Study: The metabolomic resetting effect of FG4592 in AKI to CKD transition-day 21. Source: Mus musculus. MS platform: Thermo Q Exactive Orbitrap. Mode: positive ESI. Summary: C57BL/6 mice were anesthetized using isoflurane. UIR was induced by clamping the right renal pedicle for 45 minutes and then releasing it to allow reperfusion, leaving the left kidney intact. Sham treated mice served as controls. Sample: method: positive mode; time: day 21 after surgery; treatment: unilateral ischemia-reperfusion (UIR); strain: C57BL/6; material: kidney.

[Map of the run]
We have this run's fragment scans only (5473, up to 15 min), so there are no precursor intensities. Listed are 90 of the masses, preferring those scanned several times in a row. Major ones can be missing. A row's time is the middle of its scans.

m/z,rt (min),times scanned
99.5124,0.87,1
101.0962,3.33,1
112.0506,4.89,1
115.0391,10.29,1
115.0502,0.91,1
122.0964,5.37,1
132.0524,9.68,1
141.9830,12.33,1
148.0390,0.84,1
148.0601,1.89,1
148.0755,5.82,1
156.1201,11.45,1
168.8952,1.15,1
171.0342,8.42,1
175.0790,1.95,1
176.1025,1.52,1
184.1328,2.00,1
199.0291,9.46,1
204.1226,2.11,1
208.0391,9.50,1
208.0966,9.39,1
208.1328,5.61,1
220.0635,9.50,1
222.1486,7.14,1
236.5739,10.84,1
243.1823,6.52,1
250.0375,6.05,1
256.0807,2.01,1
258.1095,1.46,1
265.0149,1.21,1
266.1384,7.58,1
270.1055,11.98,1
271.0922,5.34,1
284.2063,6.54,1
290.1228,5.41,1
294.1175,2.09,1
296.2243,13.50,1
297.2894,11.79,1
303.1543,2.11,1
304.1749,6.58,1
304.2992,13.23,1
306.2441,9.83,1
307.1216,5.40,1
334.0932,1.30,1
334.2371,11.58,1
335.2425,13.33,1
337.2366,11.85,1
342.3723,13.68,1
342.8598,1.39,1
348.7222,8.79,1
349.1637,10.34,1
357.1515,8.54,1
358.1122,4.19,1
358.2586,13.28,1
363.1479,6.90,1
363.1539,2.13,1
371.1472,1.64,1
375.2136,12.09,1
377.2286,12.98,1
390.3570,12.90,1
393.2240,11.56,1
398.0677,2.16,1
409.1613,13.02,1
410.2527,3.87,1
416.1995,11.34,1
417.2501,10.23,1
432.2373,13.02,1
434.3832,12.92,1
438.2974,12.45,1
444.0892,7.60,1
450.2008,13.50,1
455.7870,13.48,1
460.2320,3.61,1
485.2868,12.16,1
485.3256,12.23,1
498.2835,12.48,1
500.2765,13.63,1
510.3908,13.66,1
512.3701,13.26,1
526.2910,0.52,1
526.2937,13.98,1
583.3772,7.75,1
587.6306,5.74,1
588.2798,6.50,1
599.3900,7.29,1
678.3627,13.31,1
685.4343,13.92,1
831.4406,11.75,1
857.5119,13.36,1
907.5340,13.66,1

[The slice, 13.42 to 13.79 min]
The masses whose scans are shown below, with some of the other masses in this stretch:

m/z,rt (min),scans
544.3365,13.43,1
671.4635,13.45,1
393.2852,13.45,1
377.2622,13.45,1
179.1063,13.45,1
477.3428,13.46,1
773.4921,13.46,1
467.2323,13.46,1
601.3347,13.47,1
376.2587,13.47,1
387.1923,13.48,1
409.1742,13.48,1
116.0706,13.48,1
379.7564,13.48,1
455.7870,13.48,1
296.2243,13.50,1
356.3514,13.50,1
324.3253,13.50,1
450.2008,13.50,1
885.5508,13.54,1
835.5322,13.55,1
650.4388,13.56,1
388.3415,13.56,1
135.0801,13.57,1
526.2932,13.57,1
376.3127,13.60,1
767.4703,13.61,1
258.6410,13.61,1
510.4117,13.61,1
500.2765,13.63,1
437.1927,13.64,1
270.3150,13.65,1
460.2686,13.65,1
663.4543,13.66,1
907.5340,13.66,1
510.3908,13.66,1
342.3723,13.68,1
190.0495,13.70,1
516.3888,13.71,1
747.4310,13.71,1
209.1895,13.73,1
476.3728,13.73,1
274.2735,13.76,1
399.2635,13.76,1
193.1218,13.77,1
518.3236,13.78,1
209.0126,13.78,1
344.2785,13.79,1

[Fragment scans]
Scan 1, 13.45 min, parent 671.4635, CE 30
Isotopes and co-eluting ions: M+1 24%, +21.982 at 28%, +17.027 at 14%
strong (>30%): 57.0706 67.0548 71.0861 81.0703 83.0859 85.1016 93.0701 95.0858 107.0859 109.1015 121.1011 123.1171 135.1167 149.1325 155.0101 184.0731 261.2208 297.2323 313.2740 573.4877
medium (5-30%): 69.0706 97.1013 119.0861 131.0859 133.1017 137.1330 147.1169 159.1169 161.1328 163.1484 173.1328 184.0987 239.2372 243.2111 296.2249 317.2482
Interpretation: Losses from the precursor: H3PO4 to 573.4877. Small ions: 173.1328 C13H17+, 163.1484 C12H19+, 161.1328 C12H17+, 159.1169 C12H15+, 149.1325 C11H17+, 147.1169 C11H15+, 137.1330 C10H17+, 135.1167 C10H15+, 133.1017 C10H13+, 131.0859 C10H11+, 123.1171 C9H15+, 121.1011 C9H13+, 119.0861 C9H11+, 109.1015 C8H13+, 107.0859 C8H11+, 97.1013 C7H13+, 95.0858 C7H11+, 93.0701 C7H9+, 85.1016 C6H13+, 83.0859 C6H11+, 81.0703 C6H9+, 71.0861 C5H11+, 69.0706 C5H9+, 67.0548 C5H7+.

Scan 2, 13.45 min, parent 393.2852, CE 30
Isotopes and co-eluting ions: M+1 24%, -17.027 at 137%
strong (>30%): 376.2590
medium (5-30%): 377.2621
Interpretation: Best ion formula, uncertain: C21H37N4O3+.
Fragment ions: 376.2590 C21H34N3O3+ (NH3 lost)

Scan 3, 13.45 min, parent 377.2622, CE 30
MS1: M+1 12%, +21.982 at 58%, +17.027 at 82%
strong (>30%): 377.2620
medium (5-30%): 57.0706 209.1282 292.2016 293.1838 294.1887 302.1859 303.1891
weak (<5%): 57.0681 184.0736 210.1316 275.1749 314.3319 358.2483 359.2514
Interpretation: [M+H]+ of C21H33N3O3, probably CC(C)(C)C(=O)Nc1cc(NC(=O)C(C)(C)C)cc(NC(=O)C(C)(C)C)c1. The selected precursor is its M+1 isotope peak.

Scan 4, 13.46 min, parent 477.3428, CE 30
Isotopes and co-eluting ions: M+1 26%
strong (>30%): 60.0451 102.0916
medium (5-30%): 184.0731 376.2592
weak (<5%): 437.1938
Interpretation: Formula candidates: C26H45N4O4+ 0.67. The first would be C26H44N4O4 as [M+H]+. If C26H45N4O4+: assigned ions: 376.2592 C21H34N3O3+, 102.0916 C5H12NO+, 60.0451 C2H6NO+.

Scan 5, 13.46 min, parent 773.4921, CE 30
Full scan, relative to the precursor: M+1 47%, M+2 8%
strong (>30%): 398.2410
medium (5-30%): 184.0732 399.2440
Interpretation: [2M+Na]+ of C21H33N3O3; best candidate, uncertain: CC(C)(C)C(=O)Nc1cc(NC(=O)C(C)(C)C)cc(NC(=O)C(C)(C)C)c1. This ion alone may not settle the call.

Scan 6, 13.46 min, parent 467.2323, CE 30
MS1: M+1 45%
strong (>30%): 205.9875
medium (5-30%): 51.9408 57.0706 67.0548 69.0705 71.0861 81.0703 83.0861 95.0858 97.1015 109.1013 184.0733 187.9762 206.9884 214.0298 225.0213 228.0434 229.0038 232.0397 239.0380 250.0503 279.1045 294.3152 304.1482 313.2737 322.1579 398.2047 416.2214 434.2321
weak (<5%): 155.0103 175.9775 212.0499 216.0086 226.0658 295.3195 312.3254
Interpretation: Small ions: 109.1013 C8H13+, 97.1015 C7H13+, 95.0858 C7H11+, 83.0861 C6H11+, 81.0703 C6H9+, 71.0861 C5H11+, 69.0705 C5H9+, 67.0548 C5H7+, 57.0706 C4H9+.

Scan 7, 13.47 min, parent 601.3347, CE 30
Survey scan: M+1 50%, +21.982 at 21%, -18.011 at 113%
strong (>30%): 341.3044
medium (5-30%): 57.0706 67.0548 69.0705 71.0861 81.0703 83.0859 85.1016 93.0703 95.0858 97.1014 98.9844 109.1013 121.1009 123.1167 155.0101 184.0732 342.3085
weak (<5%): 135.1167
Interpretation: Likely the lipid LPI 18:0 (C27H53O12P, [M+H]+).
Fragment ions: 57.0706 C4H9+ | 67.0548 C5H7+ | 69.0705 C5H9+ | 71.0861 C5H11+ | 81.0703 C6H9+ | 83.0859 C6H11+ | 85.1016 C6H13+ | 93.0703 C7H9+ | 95.0858 C7H11+ | 97.1014 C7H13+ | 98.9844 H4O4P+ | 109.1013 C8H13+ | 121.1009 C9H13+ | 123.1167 C9H15+ | 135.1167 C10H15+ | 155.0101 C3H8O5P+ | 341.3044 C21H41O3+

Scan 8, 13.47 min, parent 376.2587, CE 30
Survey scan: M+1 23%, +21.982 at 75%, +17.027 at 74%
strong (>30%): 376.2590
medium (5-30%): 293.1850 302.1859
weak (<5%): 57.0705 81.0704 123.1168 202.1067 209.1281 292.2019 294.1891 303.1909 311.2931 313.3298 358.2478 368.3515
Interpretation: Appears at about the same time as scan 5, and together they fit one molecule, C21H33N3O3, as [2M+Na]+ there and [M+H]+ here. [M+H]+ of C21H33N3O3, probably CC(C)(C)C(=O)Nc1cc(NC(=O)C(C)(C)C)cc(NC(=O)C(C)(C)C)c1.
Fragment ions: 57.0705 C4H9+ (piece *C(C)(C)C) | 81.0704 C6H9+ | 123.1168 C9H15+ | 209.1281 C11H17N2O2+ | 292.2019 C16H26N3O2+ (piece *Nc1cc(NC(=O)C(C)(C)C)cc(NC(=O)C(C)(C)C)c1) | 302.1859 C17H24N3O2+ (C4H10O lost) | 376.2590 C21H34N3O3+ (precursor)
Ranked candidates for C21H33N3O3 [M+H]+: CC(C)(C)C(=O)Nc1cc(NC(=O)C(C)(C)C)cc(NC(=O)C(C)(C)C)c1 (74%) | other (26%)

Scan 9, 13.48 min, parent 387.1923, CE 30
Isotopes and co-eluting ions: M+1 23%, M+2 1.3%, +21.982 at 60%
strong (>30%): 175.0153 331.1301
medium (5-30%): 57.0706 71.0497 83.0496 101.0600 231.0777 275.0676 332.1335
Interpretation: Best ion formula, uncertain: C21H27N2O5+.
Fragment ions: 57.0706 C4H9+ | 71.0497 C4H7O+ | 83.0496 C5H7O+ | 101.0600 C5H9O2+ | 231.0777 C12H11N2O3+ | 275.0676 C13H11N2O5+ | 331.1301 C17H19N2O5+ (C4H8 lost)

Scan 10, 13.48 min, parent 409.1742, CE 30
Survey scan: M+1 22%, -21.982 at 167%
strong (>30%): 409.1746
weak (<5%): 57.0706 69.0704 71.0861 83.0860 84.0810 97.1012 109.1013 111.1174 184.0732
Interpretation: Small ions: 111.1174 C8H15+, 109.1013 C8H13+, 97.1012 C7H13+, 84.0810 C5H10N+, 83.0860 C6H11+, 71.0861 C5H11+, 69.0704 C5H9+. Commonly read as 84.0810 (lysine or pipecolate immonium), though other structures fit.

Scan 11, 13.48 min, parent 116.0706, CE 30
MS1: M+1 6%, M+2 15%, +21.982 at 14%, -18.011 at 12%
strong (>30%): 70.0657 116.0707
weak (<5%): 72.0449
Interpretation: [M+H]+ of C5H9NO2; a weak lead is Proline, O=C(O)C1CCCN1 or something close to it. Likely class: Carboxylic acids and derivatives.
Fragment ions: 70.0657 C4H8N+ (CH2O2 lost) | 72.0449 C3H6NO+ (C2H4O lost) | 116.0707 C5H10NO2+ (precursor)
Ranked candidates for C5H9NO2 [M+H]+: Proline, O=C(O)C1CCCN1 (45%) | other (55%)

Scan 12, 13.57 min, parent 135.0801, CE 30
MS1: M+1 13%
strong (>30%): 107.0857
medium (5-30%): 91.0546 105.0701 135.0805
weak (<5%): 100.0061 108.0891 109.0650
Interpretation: Ion formula C9H11O+; adduct and structure open. Likely class: Benzene and substituted derivatives.
Fragment ions: 91.0546 C7H7+ (C2H4O lost) | 105.0701 C8H9+ (CH2O lost) | 107.0857 C8H11+ (CO lost) | 109.0650 C7H9O+ (C2H2 lost) | 135.0805 C9H11O+ (precursor)

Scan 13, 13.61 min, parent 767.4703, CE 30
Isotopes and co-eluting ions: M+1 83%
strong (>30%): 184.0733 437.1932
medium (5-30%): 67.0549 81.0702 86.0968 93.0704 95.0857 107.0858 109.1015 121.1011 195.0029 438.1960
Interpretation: Small ions: 121.1011 C9H13+, 109.1015 C8H13+, 107.0858 C8H11+, 95.0857 C7H11+, 93.0704 C7H9+, 86.0968 C5H12N+, 81.0702 C6H9+, 67.0549 C5H7+.

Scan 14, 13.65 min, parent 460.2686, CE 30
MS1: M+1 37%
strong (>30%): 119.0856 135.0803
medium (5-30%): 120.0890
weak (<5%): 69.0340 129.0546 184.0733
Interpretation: Precursor ion composition C26H38NO6+; no structure assigned.
Fragment ions: 69.0340 C4H5O+ | 119.0856 C9H11+ | 129.0546 C6H9O3+ | 135.0803 C9H11O+

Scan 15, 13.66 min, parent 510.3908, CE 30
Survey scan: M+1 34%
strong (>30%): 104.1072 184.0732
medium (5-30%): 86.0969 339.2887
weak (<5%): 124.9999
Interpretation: LPC O-18:0, C26H56NO6P, [M+H]+ (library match). Class: ether lysophosphatidylcholine.
Fragment ions: 86.0969 C5H12N+ | 104.1072 C5H14NO+ | 124.9999 C2H6O4P+ | 184.0732 C5H15NO4P+

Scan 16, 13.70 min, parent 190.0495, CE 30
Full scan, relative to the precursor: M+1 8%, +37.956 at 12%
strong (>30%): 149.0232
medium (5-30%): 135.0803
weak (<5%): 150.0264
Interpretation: Best ion formula, uncertain: C10H8NO3+.
Fragment ions: 149.0232 C8H5O3+ (C2H3N lost)

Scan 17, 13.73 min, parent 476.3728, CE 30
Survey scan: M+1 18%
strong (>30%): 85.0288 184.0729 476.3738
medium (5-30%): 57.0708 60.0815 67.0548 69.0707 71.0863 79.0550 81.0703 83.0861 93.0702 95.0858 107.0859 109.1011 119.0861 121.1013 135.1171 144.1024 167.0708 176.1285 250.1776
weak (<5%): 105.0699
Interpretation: Small ions: 167.0708 C9H11O3+, 144.1024 C7H14NO2+, 135.1171 C10H15+, 121.1013 C9H13+, 119.0861 C9H11+, 109.1011 C8H13+, 107.0859 C8H11+, 95.0858 C7H11+, 93.0702 C7H9+, 85.0288 C4H5O2+, 83.0861 C6H11+, 81.0703 C6H9+, 67.0548 C5H7+, 60.0815 C3H10N+. Commonly read as 85.0288 (the acylcarnitine marker), though other structures fit.

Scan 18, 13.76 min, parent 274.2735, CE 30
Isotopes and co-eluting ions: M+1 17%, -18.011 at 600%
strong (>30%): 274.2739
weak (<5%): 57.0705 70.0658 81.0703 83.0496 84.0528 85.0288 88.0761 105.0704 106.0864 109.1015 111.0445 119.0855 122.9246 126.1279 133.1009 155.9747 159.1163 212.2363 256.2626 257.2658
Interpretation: Ion formula C16H36NO2+; adduct and structure open. Likely class: Fatty Acyls.
Fragment ions: 57.0705 C4H9+ | 81.0703 C6H9+ | 83.0496 C5H7O+ | 109.1015 C8H13+ | 274.2739 C16H36NO2+ (precursor)

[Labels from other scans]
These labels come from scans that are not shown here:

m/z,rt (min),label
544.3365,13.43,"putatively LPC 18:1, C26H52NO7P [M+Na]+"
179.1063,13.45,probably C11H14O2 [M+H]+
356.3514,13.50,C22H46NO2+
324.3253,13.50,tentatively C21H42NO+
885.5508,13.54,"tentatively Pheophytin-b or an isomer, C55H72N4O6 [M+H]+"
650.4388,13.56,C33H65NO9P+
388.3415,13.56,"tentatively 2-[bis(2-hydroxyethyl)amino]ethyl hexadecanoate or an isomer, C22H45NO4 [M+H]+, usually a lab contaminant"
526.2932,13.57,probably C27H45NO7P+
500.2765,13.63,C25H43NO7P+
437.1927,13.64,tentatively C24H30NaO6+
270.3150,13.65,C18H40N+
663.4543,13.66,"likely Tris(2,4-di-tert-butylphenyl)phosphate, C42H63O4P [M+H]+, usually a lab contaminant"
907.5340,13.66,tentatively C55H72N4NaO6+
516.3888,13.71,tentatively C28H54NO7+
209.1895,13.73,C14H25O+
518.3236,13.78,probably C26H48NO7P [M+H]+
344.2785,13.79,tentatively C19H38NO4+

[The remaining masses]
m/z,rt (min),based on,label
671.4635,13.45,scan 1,unlabelled
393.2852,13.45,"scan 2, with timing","probably [M+NH4]+ of the molecule that gives 376.2587 (C21H33N3O3), usually a lab contaminant"
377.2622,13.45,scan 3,perhaps an isotope peak of C21H34N3O3+
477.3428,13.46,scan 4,unlabelled
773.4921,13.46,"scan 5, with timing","probably [2M+Na]+ of the molecule that gives 376.2587 (C21H33N3O3), usually a lab contaminant"
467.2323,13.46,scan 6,unlabelled
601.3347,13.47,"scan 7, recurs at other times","likely LPI 18:0, C27H53O12P [M+H]+ (perhaps background, or a peak's tail)"
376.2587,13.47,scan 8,"likely CC(C)(C)C(=O)Nc1cc(NC(=O)C(C)(C)C)cc(NC(=O)C(C)(C)C)c1, C21H33N3O3 [M+H]+, usually a lab contaminant"
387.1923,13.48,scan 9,tentatively C21H27N2O5+
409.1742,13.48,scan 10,unlabelled
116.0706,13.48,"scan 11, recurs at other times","tentatively Proline or an isomer, C5H9NO2 [M+H]+ (perhaps background, or a peak's tail)"
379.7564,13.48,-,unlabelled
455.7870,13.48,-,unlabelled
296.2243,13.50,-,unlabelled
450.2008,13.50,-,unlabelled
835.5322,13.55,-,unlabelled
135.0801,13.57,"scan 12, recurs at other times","C9H11O+ (perhaps background, or a peak's tail)"
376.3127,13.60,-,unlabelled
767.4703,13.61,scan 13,unlabelled
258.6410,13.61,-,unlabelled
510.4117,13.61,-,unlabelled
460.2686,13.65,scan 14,C26H38NO6+
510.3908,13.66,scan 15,"putatively LPC O-18:0, C26H56NO6P [M+H]+"
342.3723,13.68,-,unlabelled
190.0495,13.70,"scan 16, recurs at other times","tentatively C10H8NO3+ (perhaps background, or a peak's tail)"
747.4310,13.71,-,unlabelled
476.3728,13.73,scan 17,unlabelled
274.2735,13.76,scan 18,C16H36NO2+
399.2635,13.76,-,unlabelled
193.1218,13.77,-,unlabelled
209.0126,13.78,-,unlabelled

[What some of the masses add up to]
- At 13.47 min, 3 masses probably come from one molecule, likely CC(C)(C)C(=O)Nc1cc(NC(=O)C(C)(C)C)cc(NC(=O)C(C)(C)C)c1 (C21H33N3O3), usually a lab contaminant: 376.2587 [M+H]+, 393.2852 [M+NH4]+ and 773.4921 [2M+Na]+.